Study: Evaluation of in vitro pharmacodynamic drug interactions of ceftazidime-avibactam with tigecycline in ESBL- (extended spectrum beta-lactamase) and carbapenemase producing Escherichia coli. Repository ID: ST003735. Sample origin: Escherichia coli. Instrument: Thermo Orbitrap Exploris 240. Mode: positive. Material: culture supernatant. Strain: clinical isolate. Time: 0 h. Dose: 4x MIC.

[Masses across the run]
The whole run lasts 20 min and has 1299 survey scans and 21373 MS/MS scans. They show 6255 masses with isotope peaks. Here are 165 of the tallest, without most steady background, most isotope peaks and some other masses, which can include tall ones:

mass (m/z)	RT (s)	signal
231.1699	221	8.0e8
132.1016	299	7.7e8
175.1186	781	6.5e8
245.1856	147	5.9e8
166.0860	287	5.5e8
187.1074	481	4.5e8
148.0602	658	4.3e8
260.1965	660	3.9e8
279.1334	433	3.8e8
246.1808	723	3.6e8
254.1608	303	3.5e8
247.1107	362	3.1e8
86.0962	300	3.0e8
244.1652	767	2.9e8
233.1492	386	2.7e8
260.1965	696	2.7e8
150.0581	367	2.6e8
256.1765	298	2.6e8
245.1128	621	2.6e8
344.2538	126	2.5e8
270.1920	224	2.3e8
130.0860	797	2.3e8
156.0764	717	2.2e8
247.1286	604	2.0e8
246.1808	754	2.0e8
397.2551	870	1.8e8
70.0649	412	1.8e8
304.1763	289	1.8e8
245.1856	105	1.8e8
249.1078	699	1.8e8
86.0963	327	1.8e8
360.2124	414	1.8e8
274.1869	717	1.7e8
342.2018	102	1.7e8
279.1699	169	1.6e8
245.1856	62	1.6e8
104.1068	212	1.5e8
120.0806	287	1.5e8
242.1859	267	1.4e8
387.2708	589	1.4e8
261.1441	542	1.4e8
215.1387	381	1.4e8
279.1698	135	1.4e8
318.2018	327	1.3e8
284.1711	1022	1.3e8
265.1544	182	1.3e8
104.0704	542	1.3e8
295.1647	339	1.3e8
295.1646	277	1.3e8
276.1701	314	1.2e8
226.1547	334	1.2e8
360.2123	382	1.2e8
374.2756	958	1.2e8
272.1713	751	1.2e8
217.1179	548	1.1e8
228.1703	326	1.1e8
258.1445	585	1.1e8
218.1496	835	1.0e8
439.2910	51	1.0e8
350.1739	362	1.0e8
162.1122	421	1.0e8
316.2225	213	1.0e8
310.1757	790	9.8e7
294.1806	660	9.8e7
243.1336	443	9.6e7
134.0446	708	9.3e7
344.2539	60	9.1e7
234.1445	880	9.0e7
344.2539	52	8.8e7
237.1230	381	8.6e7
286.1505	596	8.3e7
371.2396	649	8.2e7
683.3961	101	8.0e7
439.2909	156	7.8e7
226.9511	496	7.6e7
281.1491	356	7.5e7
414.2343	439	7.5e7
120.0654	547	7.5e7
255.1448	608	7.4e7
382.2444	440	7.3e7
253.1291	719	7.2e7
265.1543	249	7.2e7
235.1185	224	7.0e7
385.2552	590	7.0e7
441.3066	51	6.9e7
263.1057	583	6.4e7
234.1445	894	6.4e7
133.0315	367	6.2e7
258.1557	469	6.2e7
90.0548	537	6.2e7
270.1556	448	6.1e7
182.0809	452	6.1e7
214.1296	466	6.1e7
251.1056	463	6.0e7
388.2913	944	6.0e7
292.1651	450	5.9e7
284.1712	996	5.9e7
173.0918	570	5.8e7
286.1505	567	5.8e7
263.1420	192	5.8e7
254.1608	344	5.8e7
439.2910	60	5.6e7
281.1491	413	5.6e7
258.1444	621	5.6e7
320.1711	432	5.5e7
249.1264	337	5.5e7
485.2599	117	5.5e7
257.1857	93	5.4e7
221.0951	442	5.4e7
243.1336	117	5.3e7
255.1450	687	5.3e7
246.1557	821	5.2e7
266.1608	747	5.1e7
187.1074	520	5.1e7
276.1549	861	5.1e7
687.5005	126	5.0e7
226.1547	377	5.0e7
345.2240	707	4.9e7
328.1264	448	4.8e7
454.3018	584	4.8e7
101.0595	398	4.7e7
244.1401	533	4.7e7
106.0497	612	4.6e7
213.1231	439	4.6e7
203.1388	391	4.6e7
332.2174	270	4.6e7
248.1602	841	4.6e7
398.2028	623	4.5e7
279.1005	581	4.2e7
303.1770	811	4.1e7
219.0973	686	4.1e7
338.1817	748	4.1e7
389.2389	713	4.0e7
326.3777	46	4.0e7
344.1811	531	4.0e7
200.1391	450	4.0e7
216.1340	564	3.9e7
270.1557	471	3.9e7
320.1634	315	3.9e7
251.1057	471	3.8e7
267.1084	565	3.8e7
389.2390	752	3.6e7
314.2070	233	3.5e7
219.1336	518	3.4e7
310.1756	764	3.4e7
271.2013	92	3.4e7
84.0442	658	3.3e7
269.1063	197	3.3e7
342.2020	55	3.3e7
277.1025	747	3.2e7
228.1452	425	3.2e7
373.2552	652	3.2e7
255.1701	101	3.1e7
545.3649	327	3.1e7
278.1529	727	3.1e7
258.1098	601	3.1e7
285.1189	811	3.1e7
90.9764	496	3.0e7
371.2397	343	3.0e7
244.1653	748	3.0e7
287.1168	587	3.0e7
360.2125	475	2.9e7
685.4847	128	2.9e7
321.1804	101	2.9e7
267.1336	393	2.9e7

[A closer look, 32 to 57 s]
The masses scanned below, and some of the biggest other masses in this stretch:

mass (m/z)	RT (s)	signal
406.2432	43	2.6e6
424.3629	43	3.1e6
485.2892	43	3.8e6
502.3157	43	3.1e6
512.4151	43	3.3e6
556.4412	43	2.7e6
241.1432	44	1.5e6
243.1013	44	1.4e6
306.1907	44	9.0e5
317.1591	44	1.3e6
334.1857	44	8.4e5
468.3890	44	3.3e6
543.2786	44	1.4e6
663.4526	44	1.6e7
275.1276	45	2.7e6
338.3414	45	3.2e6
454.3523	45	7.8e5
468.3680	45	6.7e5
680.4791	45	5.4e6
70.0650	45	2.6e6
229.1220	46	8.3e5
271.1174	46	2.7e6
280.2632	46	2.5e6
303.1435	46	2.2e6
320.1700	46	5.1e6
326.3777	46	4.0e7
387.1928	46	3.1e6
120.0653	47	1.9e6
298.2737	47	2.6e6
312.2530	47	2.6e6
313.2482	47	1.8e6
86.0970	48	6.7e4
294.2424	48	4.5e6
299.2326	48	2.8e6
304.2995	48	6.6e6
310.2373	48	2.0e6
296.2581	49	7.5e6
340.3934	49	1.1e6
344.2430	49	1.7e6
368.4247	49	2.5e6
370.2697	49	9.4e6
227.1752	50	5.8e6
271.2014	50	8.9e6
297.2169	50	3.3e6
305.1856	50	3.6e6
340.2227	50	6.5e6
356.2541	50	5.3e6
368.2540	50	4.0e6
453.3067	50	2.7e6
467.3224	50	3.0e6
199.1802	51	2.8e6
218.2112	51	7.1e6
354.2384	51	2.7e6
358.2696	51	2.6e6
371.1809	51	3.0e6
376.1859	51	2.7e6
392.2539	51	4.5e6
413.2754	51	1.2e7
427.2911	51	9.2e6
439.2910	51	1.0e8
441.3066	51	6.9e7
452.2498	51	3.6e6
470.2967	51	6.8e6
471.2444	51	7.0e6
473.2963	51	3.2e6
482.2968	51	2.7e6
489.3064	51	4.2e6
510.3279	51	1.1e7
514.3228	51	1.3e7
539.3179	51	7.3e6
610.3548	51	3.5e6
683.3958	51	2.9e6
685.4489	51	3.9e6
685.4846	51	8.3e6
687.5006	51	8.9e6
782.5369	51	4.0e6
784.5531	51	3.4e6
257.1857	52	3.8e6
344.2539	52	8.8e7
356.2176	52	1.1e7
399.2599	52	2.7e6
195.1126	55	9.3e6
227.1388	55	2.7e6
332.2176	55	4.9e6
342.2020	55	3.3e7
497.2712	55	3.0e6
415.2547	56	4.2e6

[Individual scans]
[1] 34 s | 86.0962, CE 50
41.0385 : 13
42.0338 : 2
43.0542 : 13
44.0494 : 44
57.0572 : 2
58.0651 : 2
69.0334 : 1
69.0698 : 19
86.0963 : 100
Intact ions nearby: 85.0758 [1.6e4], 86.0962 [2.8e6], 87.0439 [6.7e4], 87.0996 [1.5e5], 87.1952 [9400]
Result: Composition C5H12N+; not identified further. May be an in-source fragment.
Annotated peaks: 41.0385: C3H5+ (loss of C2H7N); 42.0338: C2H4N+ (loss of C3H8); 43.0542: C3H7+ (loss of C2H5N); 44.0494: C2H6N+ (loss of C3H6); 58.0651: C3H8N+ (loss of C2H4); 69.0698: C5H9+ (loss of NH3); 86.0963: precursor

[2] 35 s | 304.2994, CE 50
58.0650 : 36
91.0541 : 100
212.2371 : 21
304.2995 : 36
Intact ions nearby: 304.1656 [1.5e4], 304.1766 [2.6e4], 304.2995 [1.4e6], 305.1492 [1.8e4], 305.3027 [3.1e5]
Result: Benzododecinium, CCCCCCCCCCCC[N+](C)(C)Cc1ccccc1 or a close isomer (C21H38N, [M]+). Class: Benzene and substituted derivatives.
Annotated peaks: 58.0650: C3H8N+; 91.0541: C7H7+; 212.2371: C14H30N+ (loss of C7H8); 304.2995: precursor

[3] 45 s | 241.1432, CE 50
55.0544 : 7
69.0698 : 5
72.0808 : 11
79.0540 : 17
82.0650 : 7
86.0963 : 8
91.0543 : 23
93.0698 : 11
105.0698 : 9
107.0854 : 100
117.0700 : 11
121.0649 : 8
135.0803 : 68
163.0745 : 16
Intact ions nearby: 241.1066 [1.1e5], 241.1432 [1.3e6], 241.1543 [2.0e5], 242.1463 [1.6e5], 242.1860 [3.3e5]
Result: C13H21O4+; most likely C13H20O4 as [M+H]+. No structure assigned.
Annotated peaks: 55.0544: C4H7+ (loss of C9H14O4); 69.0698: C5H9+ (loss of C8H12O4); 79.0540: C6H7+ (loss of C7H14O4); 91.0543: C7H7+ (loss of C6H14O4); 93.0698: C7H9+ (loss of C6H12O4); 105.0698: C8H9+ (loss of C5H12O4); 107.0854: C8H11+ (loss of C5H10O4); 117.0700: C9H9+; 121.0649: C8H9O+ (loss of C5H12O3); 135.0803: C9H11O+ (loss of C4H10O3); 163.0745: C10H11O2+
Possible structures for C13H20O4 [M+H]+ (probability): 0.12 CCOC(=O)C(C)=CC1C(C(=O)OC)C1(C)C; 0.06 1-O-ethyl 9-O-methyl (2E,7E)-2-methylnona-2,7-dienedioate, CCOC(=O)C(C)=CCCCC=CC(=O)OC; 0.05 CCOC(=O)C1C(C=C(C)C(=O)OC)C1(C)C; 0.04 CCOC(=O)C(C)=CC=CCC(C)C(=O)OC; 0.73 other

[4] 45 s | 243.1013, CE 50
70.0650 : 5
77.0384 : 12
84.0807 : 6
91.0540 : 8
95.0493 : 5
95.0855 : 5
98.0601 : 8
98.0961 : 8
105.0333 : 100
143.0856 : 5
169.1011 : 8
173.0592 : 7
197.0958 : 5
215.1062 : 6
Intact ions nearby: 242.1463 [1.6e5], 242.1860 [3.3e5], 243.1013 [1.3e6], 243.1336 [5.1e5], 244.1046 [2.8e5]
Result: Composition C15H15O3+; not identified further.
Annotated peaks: 77.0384: C6H5+ (loss of C9H10O3); 91.0540: C7H7+ (loss of C8H8O3); 95.0493: C6H7O+ (loss of C9H8O2); 95.0855: C7H11+ (loss of C8H4O3); 105.0333: C7H5O+ (loss of C8H10O2); 143.0856: C11H11+ (loss of C4H4O3); 169.1011: C13H13+ (loss of C2H2O3); 173.0592: C11H9O2+ (loss of C4H6O); 197.0958: C14H13O+ (loss of CH2O2); 215.1062: C14H15O2+ (loss of CO)

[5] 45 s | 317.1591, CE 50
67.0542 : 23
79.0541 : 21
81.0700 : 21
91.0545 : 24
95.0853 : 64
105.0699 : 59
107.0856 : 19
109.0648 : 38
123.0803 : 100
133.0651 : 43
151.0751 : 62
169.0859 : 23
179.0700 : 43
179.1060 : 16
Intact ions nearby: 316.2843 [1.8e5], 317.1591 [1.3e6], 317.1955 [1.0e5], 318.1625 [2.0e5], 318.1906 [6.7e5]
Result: C15H25O7+; most likely C15H24O7 as [M+H]+. No structure assigned.
Annotated peaks: 67.0542: C5H7+; 79.0541: C6H7+; 81.0700: C6H9+; 91.0545: C7H7+; 95.0853: C7H11+; 105.0699: C8H9+; 107.0856: C8H11+; 109.0648: C7H9O+; 123.0803: C8H11O+ (loss of C7H14O6); 133.0651: C9H9O+; 151.0751: C9H11O2+ (loss of C6H14O5); 169.0859: C9H13O3+ (loss of C6H12O4); 179.1060: C11H15O2+ (loss of C4H10O5)

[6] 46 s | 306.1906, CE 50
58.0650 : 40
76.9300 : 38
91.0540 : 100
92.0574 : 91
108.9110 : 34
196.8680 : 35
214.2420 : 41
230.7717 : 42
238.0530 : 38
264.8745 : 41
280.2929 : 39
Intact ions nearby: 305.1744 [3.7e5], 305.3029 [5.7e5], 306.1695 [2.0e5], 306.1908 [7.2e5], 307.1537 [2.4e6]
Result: Tentatively amiprilose, CN(C)CCCOC1C(C(O)CO)OC2OC(C)(C)OC21 or a related isomer (C14H27NO6, [M+H]+). Much of the strong signal is not assigned to this ion.

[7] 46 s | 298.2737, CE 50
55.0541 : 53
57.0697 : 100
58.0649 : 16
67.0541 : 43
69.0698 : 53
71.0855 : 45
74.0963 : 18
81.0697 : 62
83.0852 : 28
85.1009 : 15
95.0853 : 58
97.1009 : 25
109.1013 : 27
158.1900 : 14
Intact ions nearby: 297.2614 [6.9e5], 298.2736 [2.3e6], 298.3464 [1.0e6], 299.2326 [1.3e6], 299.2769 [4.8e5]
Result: Composition C18H36NO2+; not identified further.
Annotated peaks: 55.0541: C4H7+; 57.0697: C4H9+; 58.0649: C3H8N+; 67.0541: C5H7+; 69.0698: C5H9+; 71.0855: C5H11+; 74.0963: C4H12N+; 81.0697: C6H9+; 83.0852: C6H11+; 85.1009: C6H13+; 95.0853: C7H11+; 97.1009: C7H13+; 109.1013: C8H13+ (loss of C10H23NO2); 158.1900: C10H24N+ (loss of C8H12O2)

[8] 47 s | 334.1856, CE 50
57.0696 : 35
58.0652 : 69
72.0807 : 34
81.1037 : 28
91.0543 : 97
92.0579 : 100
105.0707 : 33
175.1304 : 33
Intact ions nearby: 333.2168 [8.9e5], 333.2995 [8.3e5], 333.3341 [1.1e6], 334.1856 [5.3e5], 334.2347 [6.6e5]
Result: Composition C15H28NO7+; not identified further. Another ion of the same compound would help confirm this. The spectrum may be mixed.
Annotated peaks: 57.0696: C4H9+; 91.0543: C7H7+; 105.0707: C8H9+

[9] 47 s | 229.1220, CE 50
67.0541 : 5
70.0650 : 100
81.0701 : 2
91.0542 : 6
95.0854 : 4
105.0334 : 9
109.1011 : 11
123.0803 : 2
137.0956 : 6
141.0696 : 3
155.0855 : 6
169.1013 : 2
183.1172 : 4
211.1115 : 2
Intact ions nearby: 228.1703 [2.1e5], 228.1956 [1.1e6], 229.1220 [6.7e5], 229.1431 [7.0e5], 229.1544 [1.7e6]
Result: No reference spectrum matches. Formula: undetermined. Small ions: 155.0855 C12H11+, 137.0956 C9H13O+, 109.1011 C8H13+, 91.0542 C7H7+, 70.0650 C4H8N+. The spectrum may be mixed.

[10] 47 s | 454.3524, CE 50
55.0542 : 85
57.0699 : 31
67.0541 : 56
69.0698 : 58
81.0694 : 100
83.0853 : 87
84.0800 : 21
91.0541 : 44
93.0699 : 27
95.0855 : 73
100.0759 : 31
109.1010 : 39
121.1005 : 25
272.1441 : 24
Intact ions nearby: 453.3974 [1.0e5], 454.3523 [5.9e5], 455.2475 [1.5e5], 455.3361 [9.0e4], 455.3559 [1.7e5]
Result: Composition C26H48NO5+; not identified further.
Annotated peaks: 55.0542: C4H7+; 57.0699: C4H9+; 67.0541: C5H7+; 69.0698: C5H9+; 81.0694: C6H9+; 83.0853: C6H11+; 84.0800: C5H10N+; 91.0541: C7H7+; 93.0699: C7H9+; 95.0855: C7H11+; 100.0759: C5H10NO+; 109.1010: C8H13+; 121.1005: C9H13+

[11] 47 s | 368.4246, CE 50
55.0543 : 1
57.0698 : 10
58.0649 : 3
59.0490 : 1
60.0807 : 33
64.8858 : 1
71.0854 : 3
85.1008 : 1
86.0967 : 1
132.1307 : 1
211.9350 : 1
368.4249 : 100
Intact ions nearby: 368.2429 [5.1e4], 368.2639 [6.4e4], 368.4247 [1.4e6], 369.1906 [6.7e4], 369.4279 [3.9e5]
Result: Composition C25H54N+; not identified further. Class: Organonitrogen compounds.
Annotated peaks: 57.0698: C4H9+; 58.0649: C3H8N+; 60.0807: C3H10N+; 71.0854: C5H11+; 368.4249: precursor

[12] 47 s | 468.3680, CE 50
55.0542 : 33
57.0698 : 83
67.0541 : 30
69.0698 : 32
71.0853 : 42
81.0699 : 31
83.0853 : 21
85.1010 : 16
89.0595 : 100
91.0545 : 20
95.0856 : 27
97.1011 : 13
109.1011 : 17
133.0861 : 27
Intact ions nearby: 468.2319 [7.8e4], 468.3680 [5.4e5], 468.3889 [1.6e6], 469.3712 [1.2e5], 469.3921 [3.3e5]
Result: Composition C27H50NO5+; not identified further.
Annotated peaks: 55.0542: C4H7+; 57.0698: C4H9+; 67.0541: C5H7+; 69.0698: C5H9+; 71.0853: C5H11+; 81.0699: C6H9+; 83.0853: C6H11+; 85.1010: C6H13+; 91.0545: C7H7+; 95.0856: C7H11+; 97.1011: C7H13+; 109.1011: C8H13+

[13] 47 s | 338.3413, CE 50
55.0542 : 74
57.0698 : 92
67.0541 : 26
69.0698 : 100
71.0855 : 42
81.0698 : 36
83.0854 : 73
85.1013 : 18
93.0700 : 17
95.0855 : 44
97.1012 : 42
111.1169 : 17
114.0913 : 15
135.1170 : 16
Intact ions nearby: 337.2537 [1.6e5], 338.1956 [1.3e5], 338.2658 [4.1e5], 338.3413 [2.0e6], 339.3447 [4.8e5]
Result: C22H44NO+; most likely C22H43NO as [M+H]+. No structure assigned. Class: Fatty Acyls.
Annotated peaks: 55.0542: C4H7+; 57.0698: C4H9+; 67.0541: C5H7+; 69.0698: C5H9+; 71.0855: C5H11+; 81.0698: C6H9+; 83.0854: C6H11+; 85.1013: C6H13+; 93.0700: C7H9+; 95.0855: C7H11+; 97.1012: C7H13+; 111.1169: C8H15+; 114.0913: C6H12NO+; 135.1170: C10H15+

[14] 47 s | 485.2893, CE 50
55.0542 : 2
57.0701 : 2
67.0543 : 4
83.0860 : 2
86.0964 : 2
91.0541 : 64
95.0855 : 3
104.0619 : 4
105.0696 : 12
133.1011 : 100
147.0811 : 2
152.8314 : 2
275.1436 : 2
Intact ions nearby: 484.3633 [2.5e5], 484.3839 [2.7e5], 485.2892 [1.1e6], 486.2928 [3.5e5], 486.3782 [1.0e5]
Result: [M+H]+ of C29H40O6, probably CCCc1ccc(C2OC(C(O)CO)C3OC(c4ccc(CCC)cc4)OC(CCC)C3O2)cc1. Class: Benzene and substituted derivatives.
Annotated peaks: 67.0543: C5H7+; 91.0541: C7H7+ benzyl/tropylium; 105.0696: C8H9+; 133.1011: C10H13+
Possible structures for C29H40O6 [M+H]+ (probability): 0.86 CCCc1ccc(C2OC(C(O)CO)C3OC(c4ccc(CCC)cc4)OC(CCC)C3O2)cc1; 0.14 other

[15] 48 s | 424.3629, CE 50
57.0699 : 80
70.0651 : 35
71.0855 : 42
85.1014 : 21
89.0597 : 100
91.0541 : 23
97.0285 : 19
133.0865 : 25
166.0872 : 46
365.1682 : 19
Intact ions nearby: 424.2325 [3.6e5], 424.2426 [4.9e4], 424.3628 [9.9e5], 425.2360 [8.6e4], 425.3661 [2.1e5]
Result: Composition C22H50NO6+; not identified further. Class: Organooxygen compounds. A better scan would help confirm this.
Annotated peaks: 57.0699: C4H9+; 71.0855: C5H11+; 85.1014: C6H13+; 91.0541: C7H7+; 97.0285: C5H5O2+

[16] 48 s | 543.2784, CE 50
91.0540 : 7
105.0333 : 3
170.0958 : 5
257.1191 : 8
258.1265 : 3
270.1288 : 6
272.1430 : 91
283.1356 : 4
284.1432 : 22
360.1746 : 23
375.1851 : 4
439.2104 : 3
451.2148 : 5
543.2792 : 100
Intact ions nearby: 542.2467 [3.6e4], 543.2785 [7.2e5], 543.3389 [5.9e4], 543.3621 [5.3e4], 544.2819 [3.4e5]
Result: Ion formula probably C40H35N2+.
Annotated peaks: 91.0540: C7H7+; 170.0958: C12H12N+; 272.1430: C20H18N+; 284.1432: C21H18N+; 360.1746: C27H22N+ (loss of C13H13N); 375.1851: C27H23N2+ (loss of C13H12); 543.2792: precursor

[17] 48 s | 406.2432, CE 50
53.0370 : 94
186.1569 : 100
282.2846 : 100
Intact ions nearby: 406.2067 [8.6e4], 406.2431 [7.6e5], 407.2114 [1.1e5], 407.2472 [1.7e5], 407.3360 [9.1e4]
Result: Ion formula probably C19H36NO8+. A better scan would help confirm this. Much of the strong signal is not assigned to this ion.

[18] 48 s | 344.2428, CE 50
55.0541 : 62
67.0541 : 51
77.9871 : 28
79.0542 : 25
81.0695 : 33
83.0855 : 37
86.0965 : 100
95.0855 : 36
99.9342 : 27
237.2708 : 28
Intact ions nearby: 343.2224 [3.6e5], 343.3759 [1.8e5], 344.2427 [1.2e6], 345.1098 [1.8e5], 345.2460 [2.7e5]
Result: C18H34NO5+; most likely C18H33NO5 as [M+H]+. No structure assigned. Class: Carboxylic acids and derivatives.
Annotated peaks: 55.0541: C4H7+; 67.0541: C5H7+; 79.0542: C6H7+; 81.0695: C6H9+; 83.0855: C6H11+; 86.0965: C5H12N+; 95.0855: C7H11+
Possible structures for C18H33NO5 [M+H]+ (probability): 0.20 CC(C)CC(NC(=O)CCCCCCCCCCC(=O)O)C(=O)O (in silico); 0.04 N-Myristoyl Aspartic acid, CCCCCCCCCCCCCC(=O)NC(CC(=O)O)C(=O)O; 0.76 other

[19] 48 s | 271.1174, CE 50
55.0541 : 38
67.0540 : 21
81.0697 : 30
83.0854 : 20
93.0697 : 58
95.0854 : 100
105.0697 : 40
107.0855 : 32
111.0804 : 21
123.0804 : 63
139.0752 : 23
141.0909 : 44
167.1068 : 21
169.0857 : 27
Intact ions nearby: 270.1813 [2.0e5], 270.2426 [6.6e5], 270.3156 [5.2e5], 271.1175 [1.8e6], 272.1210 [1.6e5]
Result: Composition C13H19O6+; not identified further.
Annotated peaks: 55.0541: C4H7+; 67.0540: C5H7+; 81.0697: C6H9+ (loss of C7H10O6); 83.0854: C6H11+ (loss of C7H8O6); 93.0697: C7H9+ (loss of C6H10O6); 95.0854: C7H11+ (loss of C6H8O6); 105.0697: C8H9+ (loss of C5H10O6); 107.0855: C8H11+ (loss of C5H8O6); 111.0804: C7H11O+ (loss of C6H8O5); 123.0804: C8H11O+ (loss of C5H8O5); 139.0752: C8H11O2+ (loss of C5H8O4); 141.0909: C8H13O2+ (loss of C5H6O4); 167.1068: C10H15O2+ (loss of C3H4O4); 169.0857: C9H13O3+ (loss of C4H6O3)

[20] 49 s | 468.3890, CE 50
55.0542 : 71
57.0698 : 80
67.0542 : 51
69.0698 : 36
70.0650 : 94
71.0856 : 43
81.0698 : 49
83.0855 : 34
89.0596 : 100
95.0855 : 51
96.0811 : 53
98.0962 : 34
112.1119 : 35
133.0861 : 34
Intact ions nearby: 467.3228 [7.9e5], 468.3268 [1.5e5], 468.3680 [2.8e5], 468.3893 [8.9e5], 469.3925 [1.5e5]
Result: Ion formula probably C24H54NO7+. A better scan would help confirm this.
Annotated peaks: 55.0542: C4H7+; 57.0698: C4H9+; 67.0542: C5H7+; 69.0698: C5H9+; 71.0856: C5H11+; 81.0698: C6H9+; 83.0855: C6H11+; 95.0855: C7H11+

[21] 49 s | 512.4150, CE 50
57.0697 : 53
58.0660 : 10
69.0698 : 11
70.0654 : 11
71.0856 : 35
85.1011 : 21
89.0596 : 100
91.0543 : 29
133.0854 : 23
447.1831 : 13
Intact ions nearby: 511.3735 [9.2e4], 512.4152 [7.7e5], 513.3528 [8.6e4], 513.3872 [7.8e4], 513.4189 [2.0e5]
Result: Tentatively Dodecylheptaglycol, CCCCCCCCCCCCOCCOCCOCCOCCOCCOCCOCCO or a related isomer (C26H54O8, [M+NH4]+). Class: Organooxygen compounds.
Annotated peaks: 57.0697: C4H9+; 69.0698: C5H9+; 71.0856: C5H11+; 85.1011: C6H13+; 89.0596: C4H9O2+; 91.0543: C7H7+; 133.0854: C6H13O3+

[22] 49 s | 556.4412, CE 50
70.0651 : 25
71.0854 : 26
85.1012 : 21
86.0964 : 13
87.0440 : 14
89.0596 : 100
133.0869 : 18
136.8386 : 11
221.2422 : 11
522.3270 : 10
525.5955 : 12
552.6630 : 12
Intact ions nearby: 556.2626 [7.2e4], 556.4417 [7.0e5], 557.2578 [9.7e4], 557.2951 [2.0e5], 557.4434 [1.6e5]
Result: Composition C28H62NO9+; not identified further. Class: Organooxygen compounds.
Annotated peaks: 71.0854: C5H11+; 85.1012: C6H13+; 87.0440: C4H7O2+; 89.0596: C4H9O2+

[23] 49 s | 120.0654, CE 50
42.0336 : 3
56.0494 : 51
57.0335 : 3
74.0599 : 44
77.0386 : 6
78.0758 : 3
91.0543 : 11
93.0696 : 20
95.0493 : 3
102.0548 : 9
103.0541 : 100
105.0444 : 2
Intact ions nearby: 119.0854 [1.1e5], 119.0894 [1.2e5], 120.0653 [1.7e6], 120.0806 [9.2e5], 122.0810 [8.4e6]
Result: Composition C4H10NO3+; not identified further.

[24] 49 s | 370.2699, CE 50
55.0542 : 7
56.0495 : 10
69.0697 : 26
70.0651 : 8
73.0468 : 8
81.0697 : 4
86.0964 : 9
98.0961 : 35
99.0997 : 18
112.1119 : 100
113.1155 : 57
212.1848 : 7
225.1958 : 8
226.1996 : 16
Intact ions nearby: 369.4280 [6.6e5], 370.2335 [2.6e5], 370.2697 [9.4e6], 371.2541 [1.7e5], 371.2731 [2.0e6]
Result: C19H36N3O4+; most likely C19H35N3O4 as [M+H]+. No structure assigned. A better scan would help confirm this.
Annotated peaks: 55.0542: C4H7+; 56.0495: C3H6N+; 69.0697: C5H9+; 70.0651: C4H8N+; 81.0697: C6H9+; 86.0964: C5H12N+; 98.0961: C6H12N+; 112.1119: C7H14N+; 225.1958: C13H25N2O+ (loss of C6H11NO3)

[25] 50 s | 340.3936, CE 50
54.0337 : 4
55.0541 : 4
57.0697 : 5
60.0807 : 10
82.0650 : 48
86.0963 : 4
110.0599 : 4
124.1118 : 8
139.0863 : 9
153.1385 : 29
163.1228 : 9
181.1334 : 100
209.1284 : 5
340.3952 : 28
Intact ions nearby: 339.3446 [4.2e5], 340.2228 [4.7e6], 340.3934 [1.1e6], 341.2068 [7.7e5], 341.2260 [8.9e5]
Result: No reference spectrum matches. Formula: undetermined. Small ions: 139.0863 C7H11N2O+, 124.1118 C8H14N+, 82.0650 C5H8N+, 60.0807 C3H10N+. The spectrum may be mixed.

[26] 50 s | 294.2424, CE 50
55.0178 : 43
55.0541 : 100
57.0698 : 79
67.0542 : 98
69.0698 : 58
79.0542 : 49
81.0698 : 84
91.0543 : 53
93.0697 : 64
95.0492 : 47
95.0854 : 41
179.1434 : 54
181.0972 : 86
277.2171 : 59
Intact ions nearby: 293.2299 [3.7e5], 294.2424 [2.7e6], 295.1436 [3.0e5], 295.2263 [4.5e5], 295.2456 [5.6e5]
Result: Composition C18H32NO2+; not identified further.
Annotated peaks: 55.0178: C3H3O+; 55.0541: C4H7+; 57.0698: C4H9+; 67.0542: C5H7+; 69.0698: C5H9+; 79.0542: C6H7+; 81.0698: C6H9+; 91.0543: C7H7+; 93.0697: C7H9+; 95.0492: C6H7O+ (loss of C12H25NO); 95.0854: C7H11+ (loss of C11H21NO2); 179.1434: C12H19O+ (loss of C6H13NO)

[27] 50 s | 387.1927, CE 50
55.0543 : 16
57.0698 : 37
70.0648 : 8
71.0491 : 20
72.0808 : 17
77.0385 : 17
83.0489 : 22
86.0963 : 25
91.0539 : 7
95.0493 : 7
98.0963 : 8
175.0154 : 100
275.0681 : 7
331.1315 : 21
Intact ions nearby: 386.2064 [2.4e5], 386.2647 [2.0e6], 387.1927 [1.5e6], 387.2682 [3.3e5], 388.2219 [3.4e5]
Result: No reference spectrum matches. Formula: undetermined. Small ions: 98.0963 C6H12N+, 95.0493 C6H7O+, 91.0539 C7H7+, 86.0963 C5H12N+, 83.0489 C5H7O+, 77.0385 C6H5+, 72.0808 C4H10N+, 71.0491 C4H7O+, 70.0648 C4H8N+, 57.0698 C4H9+, 55.0543 C4H7+.

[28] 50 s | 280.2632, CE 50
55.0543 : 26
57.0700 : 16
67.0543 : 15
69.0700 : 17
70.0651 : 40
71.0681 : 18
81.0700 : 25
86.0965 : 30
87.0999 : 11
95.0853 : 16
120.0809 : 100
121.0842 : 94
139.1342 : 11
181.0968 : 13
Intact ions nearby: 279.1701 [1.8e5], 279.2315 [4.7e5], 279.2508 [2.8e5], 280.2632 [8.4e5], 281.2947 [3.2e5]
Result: Composition C18H34NO+; not identified further.
Annotated peaks: 55.0543: C4H7+; 57.0700: C4H9+; 67.0543: C5H7+; 69.0700: C5H9+; 70.0651: C4H8N+; 81.0700: C6H9+ (loss of C12H25NO); 86.0965: C5H12N+ (loss of C13H22O); 95.0853: C7H11+ (loss of C11H23NO); 120.0809: C8H10N+

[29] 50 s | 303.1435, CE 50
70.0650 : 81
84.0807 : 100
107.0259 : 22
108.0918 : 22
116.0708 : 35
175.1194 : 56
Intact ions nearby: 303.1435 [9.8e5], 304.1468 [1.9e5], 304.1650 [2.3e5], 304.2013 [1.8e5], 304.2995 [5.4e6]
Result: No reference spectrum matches. Formula: undetermined. Small ions: 116.0708 C5H10NO2+, 84.0807 C5H10N+, 70.0650 C4H8N+.

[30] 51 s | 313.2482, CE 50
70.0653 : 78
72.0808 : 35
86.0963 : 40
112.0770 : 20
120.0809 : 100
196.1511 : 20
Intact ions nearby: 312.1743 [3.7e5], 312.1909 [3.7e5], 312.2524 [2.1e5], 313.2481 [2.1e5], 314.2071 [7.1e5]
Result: Composition C17H33N2O3+; not identified further. Class: Carboxylic acids and derivatives. A better scan would help confirm this. The spectrum may be mixed.
Annotated peaks: 70.0653: C4H8N+; 72.0808: C4H10N+; 86.0963: C5H12N+; 120.0809: C8H10N+

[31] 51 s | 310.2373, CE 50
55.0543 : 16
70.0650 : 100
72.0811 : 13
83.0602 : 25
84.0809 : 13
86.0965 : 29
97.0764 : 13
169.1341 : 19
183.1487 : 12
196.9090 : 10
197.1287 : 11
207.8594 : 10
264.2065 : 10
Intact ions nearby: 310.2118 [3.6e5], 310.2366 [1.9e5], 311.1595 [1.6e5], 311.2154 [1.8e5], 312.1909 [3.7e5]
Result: Ion formula probably C18H32NO3+. The spectrum may be mixed.
Annotated peaks: 55.0543: C4H7+; 70.0650: C4H8N+; 72.0811: C4H10N+; 84.0809: C5H10N+; 86.0965: C5H12N+

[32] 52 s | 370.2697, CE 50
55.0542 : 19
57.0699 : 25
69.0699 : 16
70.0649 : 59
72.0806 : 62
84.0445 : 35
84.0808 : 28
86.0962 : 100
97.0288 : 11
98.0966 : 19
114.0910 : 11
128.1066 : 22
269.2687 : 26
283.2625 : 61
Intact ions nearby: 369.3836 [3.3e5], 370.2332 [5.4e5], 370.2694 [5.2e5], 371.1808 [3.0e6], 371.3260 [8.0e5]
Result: C19H36N3O4+; most likely C19H35N3O4 as [M+H]+. No structure assigned. A better scan would help confirm this. The spectrum may be mixed.
Annotated peaks: 55.0542: C4H7+; 57.0699: C4H9+; 69.0699: C5H9+; 70.0649: C4H8N+; 72.0806: C4H10N+; 84.0445: C4H6NO+; 84.0808: C5H10N+; 86.0962: C5H12N+; 97.0288: C5H5O2+; 98.0966: C6H12N+; 114.0910: C6H12NO+; 128.1066: C7H14NO+; 283.2625: C18H35O2+ (loss of CHN3O2)

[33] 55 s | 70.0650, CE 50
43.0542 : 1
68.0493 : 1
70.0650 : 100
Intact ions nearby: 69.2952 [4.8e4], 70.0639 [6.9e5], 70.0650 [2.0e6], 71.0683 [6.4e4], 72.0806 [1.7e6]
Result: Composition C4H8N+; not identified further.
Annotated peaks: 43.0542: C3H7+ (loss of HCN); 70.0650: precursor

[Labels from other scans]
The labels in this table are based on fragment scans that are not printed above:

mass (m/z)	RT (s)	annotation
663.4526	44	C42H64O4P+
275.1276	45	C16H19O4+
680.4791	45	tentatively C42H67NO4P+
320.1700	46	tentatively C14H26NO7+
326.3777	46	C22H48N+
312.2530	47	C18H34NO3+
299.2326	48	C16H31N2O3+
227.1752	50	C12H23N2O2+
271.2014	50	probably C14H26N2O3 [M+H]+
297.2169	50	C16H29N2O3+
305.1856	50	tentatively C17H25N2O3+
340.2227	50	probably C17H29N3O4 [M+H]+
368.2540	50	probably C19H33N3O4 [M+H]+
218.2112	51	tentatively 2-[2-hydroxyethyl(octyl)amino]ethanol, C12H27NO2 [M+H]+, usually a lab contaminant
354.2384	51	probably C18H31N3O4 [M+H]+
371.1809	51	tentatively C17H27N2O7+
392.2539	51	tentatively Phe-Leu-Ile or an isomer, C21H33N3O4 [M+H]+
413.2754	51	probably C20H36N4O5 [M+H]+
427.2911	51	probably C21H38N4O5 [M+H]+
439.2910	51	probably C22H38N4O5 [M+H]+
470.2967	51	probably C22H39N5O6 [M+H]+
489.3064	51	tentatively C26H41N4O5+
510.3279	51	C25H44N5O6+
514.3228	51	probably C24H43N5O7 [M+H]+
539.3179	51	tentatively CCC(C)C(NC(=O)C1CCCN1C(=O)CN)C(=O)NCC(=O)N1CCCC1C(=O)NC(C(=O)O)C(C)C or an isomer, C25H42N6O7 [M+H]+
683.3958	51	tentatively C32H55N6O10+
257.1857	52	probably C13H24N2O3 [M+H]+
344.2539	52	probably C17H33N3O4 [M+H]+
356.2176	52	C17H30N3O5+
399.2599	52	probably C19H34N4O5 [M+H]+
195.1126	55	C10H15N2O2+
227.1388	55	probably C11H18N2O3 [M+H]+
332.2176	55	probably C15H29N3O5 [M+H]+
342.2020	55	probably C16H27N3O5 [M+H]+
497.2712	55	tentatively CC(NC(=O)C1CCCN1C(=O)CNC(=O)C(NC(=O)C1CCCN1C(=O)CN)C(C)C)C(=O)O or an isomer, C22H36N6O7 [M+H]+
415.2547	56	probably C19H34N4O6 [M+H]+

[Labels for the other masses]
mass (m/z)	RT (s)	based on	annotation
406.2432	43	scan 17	tentatively C19H36NO8+ (the spectrum may be mixed)
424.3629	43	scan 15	probably C22H50NO6+, in a PEG-type series, so probably a contaminant
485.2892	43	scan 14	likely CCCc1ccc(C2OC(C(O)CO)C3OC(c4ccc(CCC)cc4)OC(CCC)C3O2)cc1, C29H40O6 [M+H]+
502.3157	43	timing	probably [M+NH4]+ of the molecule that gives 485.2892 (C29H40O6)
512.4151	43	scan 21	tentatively Dodecylheptaglycol or an isomer, C26H54O8 [M+NH4]+, usually a lab contaminant
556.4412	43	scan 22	C28H62NO9+, in a PEG-type series, so probably a contaminant
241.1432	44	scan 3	probably C13H20O4 [M+H]+
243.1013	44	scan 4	C15H15O3+
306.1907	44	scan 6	tentatively amiprilose or an isomer, C14H27NO6 [M+H]+ (the spectrum may be mixed)
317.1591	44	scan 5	probably C15H24O7 [M+H]+
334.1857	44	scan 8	probably C15H28NO7+ (the spectrum may be mixed)
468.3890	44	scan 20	tentatively C24H54NO7+, in a PEG-type series, so probably a contaminant
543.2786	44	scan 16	tentatively C40H35N2+
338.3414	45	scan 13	probably C22H43NO [M+H]+
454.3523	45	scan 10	C26H48NO5+
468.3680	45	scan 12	C27H50NO5+
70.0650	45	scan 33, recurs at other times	C4H8N+ (perhaps background, or a peak's tail)
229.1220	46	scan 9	no label
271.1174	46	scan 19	C13H19O6+
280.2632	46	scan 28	C18H34NO+
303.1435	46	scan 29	no label
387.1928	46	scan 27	no label
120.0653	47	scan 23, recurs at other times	probably C4H10NO3+ (perhaps background, or a peak's tail)
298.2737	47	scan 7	C18H36NO2+
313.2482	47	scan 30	probably C17H33N2O3+ (the spectrum may be mixed)
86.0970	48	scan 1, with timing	C5H12N+, probably an in-source fragment of the molecule that gives 344.2430 (C18H33NO5)
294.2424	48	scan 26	C18H32NO2+
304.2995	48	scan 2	Benzododecinium or an isomer, C21H38N [M]+, usually a lab contaminant
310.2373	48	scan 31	tentatively C18H32NO3+ (the spectrum may be mixed)
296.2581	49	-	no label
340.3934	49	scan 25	no label
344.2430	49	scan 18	probably C18H33NO5 [M+H]+
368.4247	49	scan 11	C25H54N+
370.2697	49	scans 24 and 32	probably C19H35N3O4 [M+H]+
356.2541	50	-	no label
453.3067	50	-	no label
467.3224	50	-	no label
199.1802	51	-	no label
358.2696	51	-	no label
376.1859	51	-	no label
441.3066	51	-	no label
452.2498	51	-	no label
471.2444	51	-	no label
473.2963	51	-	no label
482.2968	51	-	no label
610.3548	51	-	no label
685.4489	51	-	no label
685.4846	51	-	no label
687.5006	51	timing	probably [2M+H]+ of the molecule that gives 344.2539 (C17H33N3O4)
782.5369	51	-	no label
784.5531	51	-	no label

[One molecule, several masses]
- At 43 s, 2 masses probably come from one molecule, likely CCCc1ccc(C2OC(C(O)CO)C3OC(c4ccc(CCC)cc4)OC(CCC)C3O2)cc1 (C29H40O6): 485.2892 [M+H]+ and 502.3157 [M+NH4]+.
- At 49 s, 2 masses probably come from one molecule, C18H33NO5: 344.2430 [M+H]+ and 86.0970 fragment.
- At 52 s, 2 masses probably come from one molecule, C17H33N3O4: 344.2539 [M+H]+ and 687.5006 [2M+H]+.